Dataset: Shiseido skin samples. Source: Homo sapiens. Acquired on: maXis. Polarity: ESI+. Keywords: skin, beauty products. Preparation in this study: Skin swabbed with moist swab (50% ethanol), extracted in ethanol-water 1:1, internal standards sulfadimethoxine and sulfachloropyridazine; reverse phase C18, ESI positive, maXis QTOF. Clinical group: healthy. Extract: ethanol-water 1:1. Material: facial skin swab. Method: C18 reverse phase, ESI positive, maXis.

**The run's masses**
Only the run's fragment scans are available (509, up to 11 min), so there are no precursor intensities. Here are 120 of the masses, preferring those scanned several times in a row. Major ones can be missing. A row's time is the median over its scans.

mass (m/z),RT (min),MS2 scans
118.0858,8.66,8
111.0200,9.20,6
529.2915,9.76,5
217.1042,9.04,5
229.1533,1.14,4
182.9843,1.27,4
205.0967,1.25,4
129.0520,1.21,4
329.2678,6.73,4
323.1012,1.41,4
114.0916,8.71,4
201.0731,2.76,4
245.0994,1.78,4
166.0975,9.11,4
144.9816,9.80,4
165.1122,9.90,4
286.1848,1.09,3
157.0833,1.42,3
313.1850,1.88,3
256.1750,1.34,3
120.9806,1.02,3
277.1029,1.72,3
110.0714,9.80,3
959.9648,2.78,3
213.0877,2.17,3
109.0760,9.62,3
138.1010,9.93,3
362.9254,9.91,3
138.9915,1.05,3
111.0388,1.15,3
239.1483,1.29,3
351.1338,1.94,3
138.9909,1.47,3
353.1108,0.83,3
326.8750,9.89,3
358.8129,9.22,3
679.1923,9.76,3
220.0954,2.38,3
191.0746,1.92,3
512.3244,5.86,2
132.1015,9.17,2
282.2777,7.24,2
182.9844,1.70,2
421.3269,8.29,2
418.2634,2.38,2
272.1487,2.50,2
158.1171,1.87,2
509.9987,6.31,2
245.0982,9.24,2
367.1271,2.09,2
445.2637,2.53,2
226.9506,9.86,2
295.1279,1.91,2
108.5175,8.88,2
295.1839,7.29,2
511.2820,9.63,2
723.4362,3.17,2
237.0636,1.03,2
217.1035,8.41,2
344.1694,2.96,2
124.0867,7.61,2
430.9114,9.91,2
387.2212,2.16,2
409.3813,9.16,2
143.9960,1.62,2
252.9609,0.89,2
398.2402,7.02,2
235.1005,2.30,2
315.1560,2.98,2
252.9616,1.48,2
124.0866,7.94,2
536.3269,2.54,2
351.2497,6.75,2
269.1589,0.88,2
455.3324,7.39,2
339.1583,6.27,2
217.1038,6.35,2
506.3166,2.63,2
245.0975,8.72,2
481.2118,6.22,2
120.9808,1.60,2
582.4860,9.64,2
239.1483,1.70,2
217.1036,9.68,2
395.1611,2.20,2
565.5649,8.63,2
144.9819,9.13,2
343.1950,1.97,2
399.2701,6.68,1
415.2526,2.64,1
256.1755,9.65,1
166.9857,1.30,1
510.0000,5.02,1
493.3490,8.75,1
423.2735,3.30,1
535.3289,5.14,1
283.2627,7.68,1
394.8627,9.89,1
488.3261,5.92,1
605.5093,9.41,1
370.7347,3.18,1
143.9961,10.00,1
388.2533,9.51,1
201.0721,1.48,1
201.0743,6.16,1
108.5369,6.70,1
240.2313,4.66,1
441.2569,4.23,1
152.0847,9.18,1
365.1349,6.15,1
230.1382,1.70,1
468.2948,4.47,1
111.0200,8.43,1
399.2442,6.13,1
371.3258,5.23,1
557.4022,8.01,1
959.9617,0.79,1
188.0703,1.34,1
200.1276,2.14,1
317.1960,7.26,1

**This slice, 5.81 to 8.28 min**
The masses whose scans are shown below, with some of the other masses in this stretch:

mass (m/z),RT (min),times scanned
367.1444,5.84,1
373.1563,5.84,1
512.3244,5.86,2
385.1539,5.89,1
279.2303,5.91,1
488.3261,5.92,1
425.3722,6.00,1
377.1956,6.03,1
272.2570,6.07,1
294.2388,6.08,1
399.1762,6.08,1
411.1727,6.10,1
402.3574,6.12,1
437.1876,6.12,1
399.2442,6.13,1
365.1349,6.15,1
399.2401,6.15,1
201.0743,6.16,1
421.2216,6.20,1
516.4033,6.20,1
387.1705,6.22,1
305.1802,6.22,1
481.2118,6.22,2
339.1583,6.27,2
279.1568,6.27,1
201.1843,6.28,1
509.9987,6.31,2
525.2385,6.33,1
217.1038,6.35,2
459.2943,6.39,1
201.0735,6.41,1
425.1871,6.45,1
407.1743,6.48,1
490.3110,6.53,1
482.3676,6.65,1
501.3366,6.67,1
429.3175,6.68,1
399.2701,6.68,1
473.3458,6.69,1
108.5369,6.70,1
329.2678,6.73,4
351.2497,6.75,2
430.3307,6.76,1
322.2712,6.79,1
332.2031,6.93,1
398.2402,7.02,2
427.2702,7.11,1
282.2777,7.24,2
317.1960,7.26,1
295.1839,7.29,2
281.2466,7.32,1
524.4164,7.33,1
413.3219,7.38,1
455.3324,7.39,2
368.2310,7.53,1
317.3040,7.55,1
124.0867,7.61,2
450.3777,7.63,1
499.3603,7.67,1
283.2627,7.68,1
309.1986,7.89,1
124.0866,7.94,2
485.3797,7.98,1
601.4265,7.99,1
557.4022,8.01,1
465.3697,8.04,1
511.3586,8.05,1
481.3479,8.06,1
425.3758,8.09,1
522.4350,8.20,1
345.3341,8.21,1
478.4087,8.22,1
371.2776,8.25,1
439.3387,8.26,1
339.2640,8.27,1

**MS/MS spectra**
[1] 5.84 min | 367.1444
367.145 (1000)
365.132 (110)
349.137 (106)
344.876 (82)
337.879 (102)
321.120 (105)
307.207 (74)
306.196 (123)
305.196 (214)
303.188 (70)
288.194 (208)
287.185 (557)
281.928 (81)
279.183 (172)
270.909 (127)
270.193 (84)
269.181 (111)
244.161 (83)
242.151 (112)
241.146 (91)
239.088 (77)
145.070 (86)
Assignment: Losses from the precursor: H2O to 349.137, SO3 to 287.185. Tentative formulas, best first: C15H29O6P2+ 0.35.

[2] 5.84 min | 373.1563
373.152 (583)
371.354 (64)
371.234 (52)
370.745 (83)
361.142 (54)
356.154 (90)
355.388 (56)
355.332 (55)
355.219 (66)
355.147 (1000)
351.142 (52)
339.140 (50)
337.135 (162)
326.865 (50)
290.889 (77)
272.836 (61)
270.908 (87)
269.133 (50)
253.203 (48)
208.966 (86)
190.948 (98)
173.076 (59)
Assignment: Ion formula probably C20H22FN2O4+. (p = 0.57).
Peaks: 373.152: C20H22FN2O4+ (precursor) | 355.147: C20H20FN2O3+ (loss of H2O) | 337.135: C20H18FN2O2+ (loss of 2 H2O) | 173.076: C12H10F+

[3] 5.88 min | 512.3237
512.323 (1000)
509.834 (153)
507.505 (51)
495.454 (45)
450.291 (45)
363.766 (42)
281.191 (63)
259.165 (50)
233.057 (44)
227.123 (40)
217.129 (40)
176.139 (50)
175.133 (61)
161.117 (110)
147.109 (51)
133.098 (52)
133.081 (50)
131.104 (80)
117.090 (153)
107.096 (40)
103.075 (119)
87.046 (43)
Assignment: By mass alone: 87.046 C4H7O2+.

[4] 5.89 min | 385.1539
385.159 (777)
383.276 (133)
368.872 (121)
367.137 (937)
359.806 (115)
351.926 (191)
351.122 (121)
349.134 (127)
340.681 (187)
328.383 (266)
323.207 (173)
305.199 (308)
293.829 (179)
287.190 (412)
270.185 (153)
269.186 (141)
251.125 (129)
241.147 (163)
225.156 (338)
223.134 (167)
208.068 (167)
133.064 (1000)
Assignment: Losses from the precursor: 2 H2O to 349.134, SO3 to 305.199.

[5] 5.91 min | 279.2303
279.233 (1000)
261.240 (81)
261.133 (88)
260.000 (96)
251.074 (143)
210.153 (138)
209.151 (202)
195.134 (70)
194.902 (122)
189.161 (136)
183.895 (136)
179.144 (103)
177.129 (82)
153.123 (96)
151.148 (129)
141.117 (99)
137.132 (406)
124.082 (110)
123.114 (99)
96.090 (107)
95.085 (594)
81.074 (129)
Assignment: Composition C18H31O2+; not identified further. A better scan would help confirm this.

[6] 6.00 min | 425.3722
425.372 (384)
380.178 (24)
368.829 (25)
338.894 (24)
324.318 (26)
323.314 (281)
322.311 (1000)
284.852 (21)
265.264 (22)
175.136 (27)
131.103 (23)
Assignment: Tentatively CCCCCCCCC=CCCCCCCCC(=O)NCCC[N+](C)(C)CC(=O)[O-] or a related isomer (C25H48N2O3, [M+H]+). A better scan would help confirm this. (p = 0.62).
Peaks: 425.372: C25H49N2O3+ (precursor) | 322.311: C21H40NO+ (loss of C4H9NO2)

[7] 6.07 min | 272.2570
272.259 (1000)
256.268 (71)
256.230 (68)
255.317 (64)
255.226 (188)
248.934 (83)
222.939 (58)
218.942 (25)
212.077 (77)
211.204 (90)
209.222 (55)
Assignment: Composition C16H34NO2+; not identified further. A better scan would help confirm this.

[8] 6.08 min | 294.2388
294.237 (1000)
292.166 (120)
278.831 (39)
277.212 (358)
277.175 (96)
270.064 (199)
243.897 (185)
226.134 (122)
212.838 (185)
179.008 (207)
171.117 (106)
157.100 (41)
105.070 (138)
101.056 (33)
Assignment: Ion formula probably C16H33NNaO2+. Another ion of the same compound would help confirm this.

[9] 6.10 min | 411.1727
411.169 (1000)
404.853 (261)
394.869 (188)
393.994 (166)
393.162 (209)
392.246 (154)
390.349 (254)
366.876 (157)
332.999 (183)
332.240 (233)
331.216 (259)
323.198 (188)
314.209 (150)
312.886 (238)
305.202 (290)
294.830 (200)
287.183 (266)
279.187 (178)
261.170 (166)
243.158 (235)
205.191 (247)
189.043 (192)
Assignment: Losses from the precursor: H2O to 393.162, SO3 to 331.216.

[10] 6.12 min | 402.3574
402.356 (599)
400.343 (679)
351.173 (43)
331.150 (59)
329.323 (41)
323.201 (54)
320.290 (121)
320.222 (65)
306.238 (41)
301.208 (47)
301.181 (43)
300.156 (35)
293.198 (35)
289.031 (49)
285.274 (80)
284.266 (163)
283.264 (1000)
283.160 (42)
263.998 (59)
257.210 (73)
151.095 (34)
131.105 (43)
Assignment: Ion formula probably C23H48NO4+. (p = 0.55).
Peaks: 402.356: C23H48NO4+ (precursor) | 283.264: C18H35O2+ (loss of C5H13NO2) | 257.210: C15H29O3+ (loss of C8H19NO) | 131.105: C7H15O2+

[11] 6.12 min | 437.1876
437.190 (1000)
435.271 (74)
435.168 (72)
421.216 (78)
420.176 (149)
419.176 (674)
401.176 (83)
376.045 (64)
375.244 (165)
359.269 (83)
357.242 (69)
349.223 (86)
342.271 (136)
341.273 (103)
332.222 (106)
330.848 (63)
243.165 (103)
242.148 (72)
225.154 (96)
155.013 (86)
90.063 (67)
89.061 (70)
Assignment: Losses from the precursor: H2O to 419.176. By mass alone: 89.061 C4H9O2+.

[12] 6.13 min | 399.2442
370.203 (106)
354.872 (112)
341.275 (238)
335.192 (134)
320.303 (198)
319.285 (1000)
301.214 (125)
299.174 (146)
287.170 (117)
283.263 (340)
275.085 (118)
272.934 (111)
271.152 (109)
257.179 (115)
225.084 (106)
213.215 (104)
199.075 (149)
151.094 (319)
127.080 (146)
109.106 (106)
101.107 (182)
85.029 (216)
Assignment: Composition C18H39O7S+; not identified further. A better scan would help confirm this. Some main peaks are unassigned, so the spectrum may be mixed.

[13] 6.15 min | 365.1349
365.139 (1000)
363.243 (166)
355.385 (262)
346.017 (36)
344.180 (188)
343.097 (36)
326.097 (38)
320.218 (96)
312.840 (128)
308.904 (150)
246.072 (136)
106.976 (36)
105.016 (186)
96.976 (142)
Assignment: Composition C20H22NaO5+; not identified further. Another ion of the same compound would help confirm this.

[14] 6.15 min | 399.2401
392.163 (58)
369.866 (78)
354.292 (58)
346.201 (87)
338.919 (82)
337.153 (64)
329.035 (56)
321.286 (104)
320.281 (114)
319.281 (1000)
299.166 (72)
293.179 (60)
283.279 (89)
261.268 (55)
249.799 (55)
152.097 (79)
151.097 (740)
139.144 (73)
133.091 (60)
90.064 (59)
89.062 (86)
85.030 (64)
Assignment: Ion formula probably C18H39O7S+. A better scan would help confirm this. Some main peaks are unassigned, so the spectrum may be mixed.

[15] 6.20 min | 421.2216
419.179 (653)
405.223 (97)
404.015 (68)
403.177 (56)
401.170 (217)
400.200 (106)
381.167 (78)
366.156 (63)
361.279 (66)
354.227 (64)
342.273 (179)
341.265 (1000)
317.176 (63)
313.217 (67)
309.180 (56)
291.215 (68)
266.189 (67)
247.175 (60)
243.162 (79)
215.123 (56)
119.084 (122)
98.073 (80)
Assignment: Ion formula probably C18H38NaO7S+. A better scan would help confirm this.

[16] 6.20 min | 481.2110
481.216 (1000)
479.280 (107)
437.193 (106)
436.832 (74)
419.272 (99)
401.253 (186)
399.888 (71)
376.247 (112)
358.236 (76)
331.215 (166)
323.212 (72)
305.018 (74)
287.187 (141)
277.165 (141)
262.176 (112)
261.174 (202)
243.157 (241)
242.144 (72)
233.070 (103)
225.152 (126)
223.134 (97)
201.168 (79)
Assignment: Losses from the precursor: SO3 to 401.253.

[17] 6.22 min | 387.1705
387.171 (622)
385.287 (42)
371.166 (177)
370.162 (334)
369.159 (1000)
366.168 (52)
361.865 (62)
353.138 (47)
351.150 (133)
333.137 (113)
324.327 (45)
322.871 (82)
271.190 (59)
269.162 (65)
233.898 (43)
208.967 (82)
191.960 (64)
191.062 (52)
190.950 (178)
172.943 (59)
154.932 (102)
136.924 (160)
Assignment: Ion formula probably C24H23N2O3+. (p = 0.54).
Peaks: 387.171: C24H23N2O3+ (precursor) | 369.159: C24H21N2O2+ (loss of H2O) | 351.150: C24H19N2O+ (loss of 2 H2O) | 333.137: C24H17N2+ (loss of 3 H2O) | 191.062: C13H7N2+ (loss of C11H16O3)
Chance of each structure for C24H22N2O3 [M+H]+: CN1CCC23c4c5ccc(O)c4OC2c2nc4ccccc4cc2CC3(O)C1C5: 13% | none of these: 87%

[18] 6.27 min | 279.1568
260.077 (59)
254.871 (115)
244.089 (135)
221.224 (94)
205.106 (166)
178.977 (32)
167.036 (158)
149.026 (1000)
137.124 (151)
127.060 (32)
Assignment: Composition C16H23O4+; not identified further. A better scan would help confirm this. Some main peaks are unassigned, so the spectrum may be mixed.

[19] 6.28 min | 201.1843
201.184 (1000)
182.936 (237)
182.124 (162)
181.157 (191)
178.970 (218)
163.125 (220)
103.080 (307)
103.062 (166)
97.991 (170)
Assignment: Ion formula probably C12H25O2+. A better scan would help confirm this.

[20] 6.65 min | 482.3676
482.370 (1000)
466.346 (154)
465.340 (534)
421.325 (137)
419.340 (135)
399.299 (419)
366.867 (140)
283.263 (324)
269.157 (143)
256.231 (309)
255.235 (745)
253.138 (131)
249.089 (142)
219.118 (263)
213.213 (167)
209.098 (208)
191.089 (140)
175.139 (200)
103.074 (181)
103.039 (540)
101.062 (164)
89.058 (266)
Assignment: Losses from the precursor: NH3 to 465.340. By mass alone: 89.058 C4H9O2+. Often a marker: 89.058 (polyethylene glycol unit); isomers are possible.

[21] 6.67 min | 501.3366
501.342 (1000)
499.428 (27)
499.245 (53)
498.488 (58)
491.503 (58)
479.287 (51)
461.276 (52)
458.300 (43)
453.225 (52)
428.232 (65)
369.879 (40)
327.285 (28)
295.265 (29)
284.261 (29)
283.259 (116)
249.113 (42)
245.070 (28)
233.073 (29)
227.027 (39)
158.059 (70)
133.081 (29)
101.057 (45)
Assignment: Ion formula probably C25H50NaO8+. Another ion of the same compound would help confirm this.

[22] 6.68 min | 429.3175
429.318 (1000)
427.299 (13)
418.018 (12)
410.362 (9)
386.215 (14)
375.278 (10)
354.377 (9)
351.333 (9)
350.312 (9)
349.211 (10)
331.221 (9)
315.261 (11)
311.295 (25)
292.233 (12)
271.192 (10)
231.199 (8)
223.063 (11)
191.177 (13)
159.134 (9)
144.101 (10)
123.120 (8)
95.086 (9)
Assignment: Composition C22H46NaO6+; not identified further. Another ion of the same compound would help confirm this.

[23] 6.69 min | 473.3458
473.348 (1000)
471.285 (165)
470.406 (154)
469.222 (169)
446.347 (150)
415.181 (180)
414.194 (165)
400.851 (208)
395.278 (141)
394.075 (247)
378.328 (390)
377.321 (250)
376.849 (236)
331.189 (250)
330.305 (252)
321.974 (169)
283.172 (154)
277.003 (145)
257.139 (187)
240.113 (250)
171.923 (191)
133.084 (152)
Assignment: Ion formula probably C24H50NaO7+. Another ion of the same compound would help confirm this. Some main peaks are unassigned, so the spectrum may be mixed.

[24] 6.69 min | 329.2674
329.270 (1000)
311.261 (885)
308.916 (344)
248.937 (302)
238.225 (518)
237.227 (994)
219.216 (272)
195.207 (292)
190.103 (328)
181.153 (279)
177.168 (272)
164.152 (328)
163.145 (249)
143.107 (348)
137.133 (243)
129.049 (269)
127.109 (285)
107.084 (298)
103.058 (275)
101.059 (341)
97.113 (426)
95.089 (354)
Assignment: Ion formula probably C19H37O4+. Some main peaks are unassigned, so the spectrum may be mixed.

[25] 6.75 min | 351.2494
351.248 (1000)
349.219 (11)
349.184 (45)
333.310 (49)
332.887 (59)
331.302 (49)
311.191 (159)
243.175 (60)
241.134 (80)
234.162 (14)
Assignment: Composition C19H36NaO4+; not identified further. Another ion of the same compound would help confirm this.

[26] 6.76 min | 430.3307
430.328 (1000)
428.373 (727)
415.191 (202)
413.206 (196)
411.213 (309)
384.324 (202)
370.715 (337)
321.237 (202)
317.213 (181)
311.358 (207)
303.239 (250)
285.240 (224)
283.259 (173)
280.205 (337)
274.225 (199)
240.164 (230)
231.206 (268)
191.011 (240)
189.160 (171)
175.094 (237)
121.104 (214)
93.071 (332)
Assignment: Losses from the precursor: CH2O2 to 384.324. By mass alone: 93.071 C7H9+.

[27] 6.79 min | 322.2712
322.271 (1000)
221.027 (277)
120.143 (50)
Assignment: Ion formula probably C20H36NO2+. A better scan would help confirm this.

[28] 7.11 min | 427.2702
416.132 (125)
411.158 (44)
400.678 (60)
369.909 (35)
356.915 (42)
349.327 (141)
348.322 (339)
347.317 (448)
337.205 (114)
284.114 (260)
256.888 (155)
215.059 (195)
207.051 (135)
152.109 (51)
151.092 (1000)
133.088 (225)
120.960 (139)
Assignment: Composition C20H43O7S+; not identified further. A better scan would help confirm this. Some main peaks are unassigned, so the spectrum may be mixed.

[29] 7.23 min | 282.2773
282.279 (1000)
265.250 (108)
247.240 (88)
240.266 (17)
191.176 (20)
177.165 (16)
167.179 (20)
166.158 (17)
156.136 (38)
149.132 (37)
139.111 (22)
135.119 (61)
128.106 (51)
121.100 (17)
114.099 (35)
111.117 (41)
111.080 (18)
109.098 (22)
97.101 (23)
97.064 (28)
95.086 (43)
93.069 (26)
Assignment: Tentatively the lipid FA 18:1 amide (C18H35NO, [M+H]+). (p = 0.64).
Peaks: 282.279: C18H36NO+ (precursor) | 265.250: C18H33O+ (loss of NH3) | 247.240: C18H31+ (loss of H2O + NH3) | 240.266: C16H34N+ (loss of C2H2O) | 167.179: C12H23+ (loss of C6H13NO) | 166.158: C11H20N+ (loss of C7H16O) | 149.132: C11H17+ | 139.111: C9H15O+ (loss of C9H21N) | 128.106: C7H14NO+ (loss of C11H22) | 121.100: C9H13+ | 111.117: C8H15+ (loss of C10H21NO) | 111.080: C7H11O+ (loss of C11H25N) | 97.101: C7H13+ (loss of C11H23NO) | 97.064: C6H9O+ (loss of C12H27N) | 95.086: C7H11+ (loss of C11H25NO) | 93.069: C7H9+

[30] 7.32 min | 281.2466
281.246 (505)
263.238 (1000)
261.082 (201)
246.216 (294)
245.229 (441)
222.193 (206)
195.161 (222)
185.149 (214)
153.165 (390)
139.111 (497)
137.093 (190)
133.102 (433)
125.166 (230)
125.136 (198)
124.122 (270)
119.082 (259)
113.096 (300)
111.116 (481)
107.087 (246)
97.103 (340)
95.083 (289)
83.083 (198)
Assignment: Tentatively the lipid FA 18:2 (C18H32O2, [M+H]+). (p = 0.52).
Peaks: 281.246: C18H33O2+ (precursor) | 263.238: C18H31O+ (loss of H2O) | 245.229: C18H29+ (loss of 2 H2O) | 153.165: C11H21+ (loss of C7H12O2) | 139.111: C9H15O+ (loss of C9H18O) | 133.102: C10H13+ | 113.096: C7H13O+ (loss of C11H20O) | 111.116: C8H15+ (loss of C10H18O2) | 107.087: C8H11+ (loss of C10H22O2)

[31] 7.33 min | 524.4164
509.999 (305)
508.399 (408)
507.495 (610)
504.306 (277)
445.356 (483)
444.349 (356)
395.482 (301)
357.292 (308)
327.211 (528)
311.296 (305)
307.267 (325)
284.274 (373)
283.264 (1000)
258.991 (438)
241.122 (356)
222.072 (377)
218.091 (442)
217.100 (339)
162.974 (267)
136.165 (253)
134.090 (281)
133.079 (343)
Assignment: Composition C27H58NO8+; not identified further. A better scan would help confirm this.

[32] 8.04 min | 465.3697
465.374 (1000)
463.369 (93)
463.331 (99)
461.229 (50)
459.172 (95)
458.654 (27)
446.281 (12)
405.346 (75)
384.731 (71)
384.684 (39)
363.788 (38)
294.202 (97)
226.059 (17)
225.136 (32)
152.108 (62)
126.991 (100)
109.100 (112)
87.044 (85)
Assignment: Losses from the precursor: C2H4O2 to 405.346. By mass alone: 87.044 C4H7O2+.

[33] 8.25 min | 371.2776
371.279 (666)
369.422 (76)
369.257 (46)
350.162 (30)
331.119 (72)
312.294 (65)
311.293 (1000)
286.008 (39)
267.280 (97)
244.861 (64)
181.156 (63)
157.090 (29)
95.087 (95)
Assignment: By mass alone: 95.087 C7H11+. Tentative formulas, best first: C21H39O5+ 0.13.

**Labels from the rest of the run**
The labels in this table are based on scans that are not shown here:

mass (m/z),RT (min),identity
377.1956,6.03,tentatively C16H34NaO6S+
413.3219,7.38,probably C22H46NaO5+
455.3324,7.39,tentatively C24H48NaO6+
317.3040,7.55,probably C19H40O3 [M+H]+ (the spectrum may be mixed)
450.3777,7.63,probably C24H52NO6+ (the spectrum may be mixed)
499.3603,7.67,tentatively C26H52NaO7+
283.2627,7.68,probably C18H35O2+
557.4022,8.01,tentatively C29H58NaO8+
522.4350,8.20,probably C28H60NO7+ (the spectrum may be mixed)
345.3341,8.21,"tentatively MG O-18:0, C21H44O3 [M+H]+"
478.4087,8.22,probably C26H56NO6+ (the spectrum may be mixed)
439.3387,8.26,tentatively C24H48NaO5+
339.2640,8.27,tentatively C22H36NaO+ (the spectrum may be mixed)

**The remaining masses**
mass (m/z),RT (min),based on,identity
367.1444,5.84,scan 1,not assigned
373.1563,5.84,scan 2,tentatively C20H22FN2O4+
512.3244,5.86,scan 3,not assigned
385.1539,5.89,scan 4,not assigned
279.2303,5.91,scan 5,probably C18H31O2+
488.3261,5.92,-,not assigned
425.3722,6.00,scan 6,"tentatively CCCCCCCCC=CCCCCCCCC(=O)NCCC[N+](C)(C)CC(=O)[O-] or an isomer, C25H48N2O3 [M+H]+, usually a lab contaminant"
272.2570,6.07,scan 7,probably C16H34NO2+
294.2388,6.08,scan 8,tentatively C16H33NNaO2+
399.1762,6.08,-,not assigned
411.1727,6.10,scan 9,not assigned
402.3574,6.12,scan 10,tentatively C23H48NO4+
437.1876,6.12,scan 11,not assigned
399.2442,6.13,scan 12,probably C18H39O7S+ (the spectrum may be mixed)
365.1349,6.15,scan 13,probably C20H22NaO5+
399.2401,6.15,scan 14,tentatively C18H39O7S+ (the spectrum may be mixed)
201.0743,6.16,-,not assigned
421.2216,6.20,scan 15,tentatively C18H38NaO7S+
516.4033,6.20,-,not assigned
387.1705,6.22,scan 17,tentatively C24H23N2O3+
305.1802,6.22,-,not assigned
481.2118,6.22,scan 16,not assigned
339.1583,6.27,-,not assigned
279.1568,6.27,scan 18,probably C16H23O4+ (the spectrum may be mixed)
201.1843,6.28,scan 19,tentatively C12H25O2+
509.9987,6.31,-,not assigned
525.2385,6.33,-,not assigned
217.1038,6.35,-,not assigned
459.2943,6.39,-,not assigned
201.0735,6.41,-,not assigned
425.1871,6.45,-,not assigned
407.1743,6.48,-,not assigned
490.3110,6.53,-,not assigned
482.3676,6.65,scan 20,not assigned
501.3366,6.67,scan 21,tentatively C25H50NaO8+
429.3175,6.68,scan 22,probably C22H46NaO6+
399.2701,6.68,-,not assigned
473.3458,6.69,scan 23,tentatively C24H50NaO7+ (the spectrum may be mixed)
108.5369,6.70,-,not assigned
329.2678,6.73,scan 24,tentatively C19H37O4+ (the spectrum may be mixed)
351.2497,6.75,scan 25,probably C19H36NaO4+
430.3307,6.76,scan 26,not assigned
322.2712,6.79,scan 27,tentatively C20H36NO2+
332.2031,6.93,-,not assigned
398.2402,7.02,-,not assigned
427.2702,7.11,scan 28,probably C20H43O7S+ (the spectrum may be mixed)
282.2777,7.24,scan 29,"tentatively FA 18:1 amide, C18H35NO [M+H]+, usually a lab contaminant"
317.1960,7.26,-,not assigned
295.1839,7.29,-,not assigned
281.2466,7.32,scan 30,"tentatively FA 18:2, C18H32O2 [M+H]+"
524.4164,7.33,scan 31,probably C27H58NO8+
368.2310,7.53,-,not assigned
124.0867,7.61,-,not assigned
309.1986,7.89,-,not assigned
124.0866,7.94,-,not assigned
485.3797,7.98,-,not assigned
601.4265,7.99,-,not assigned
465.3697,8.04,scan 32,not assigned
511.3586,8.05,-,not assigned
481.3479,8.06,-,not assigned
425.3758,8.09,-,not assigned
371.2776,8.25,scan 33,not assigned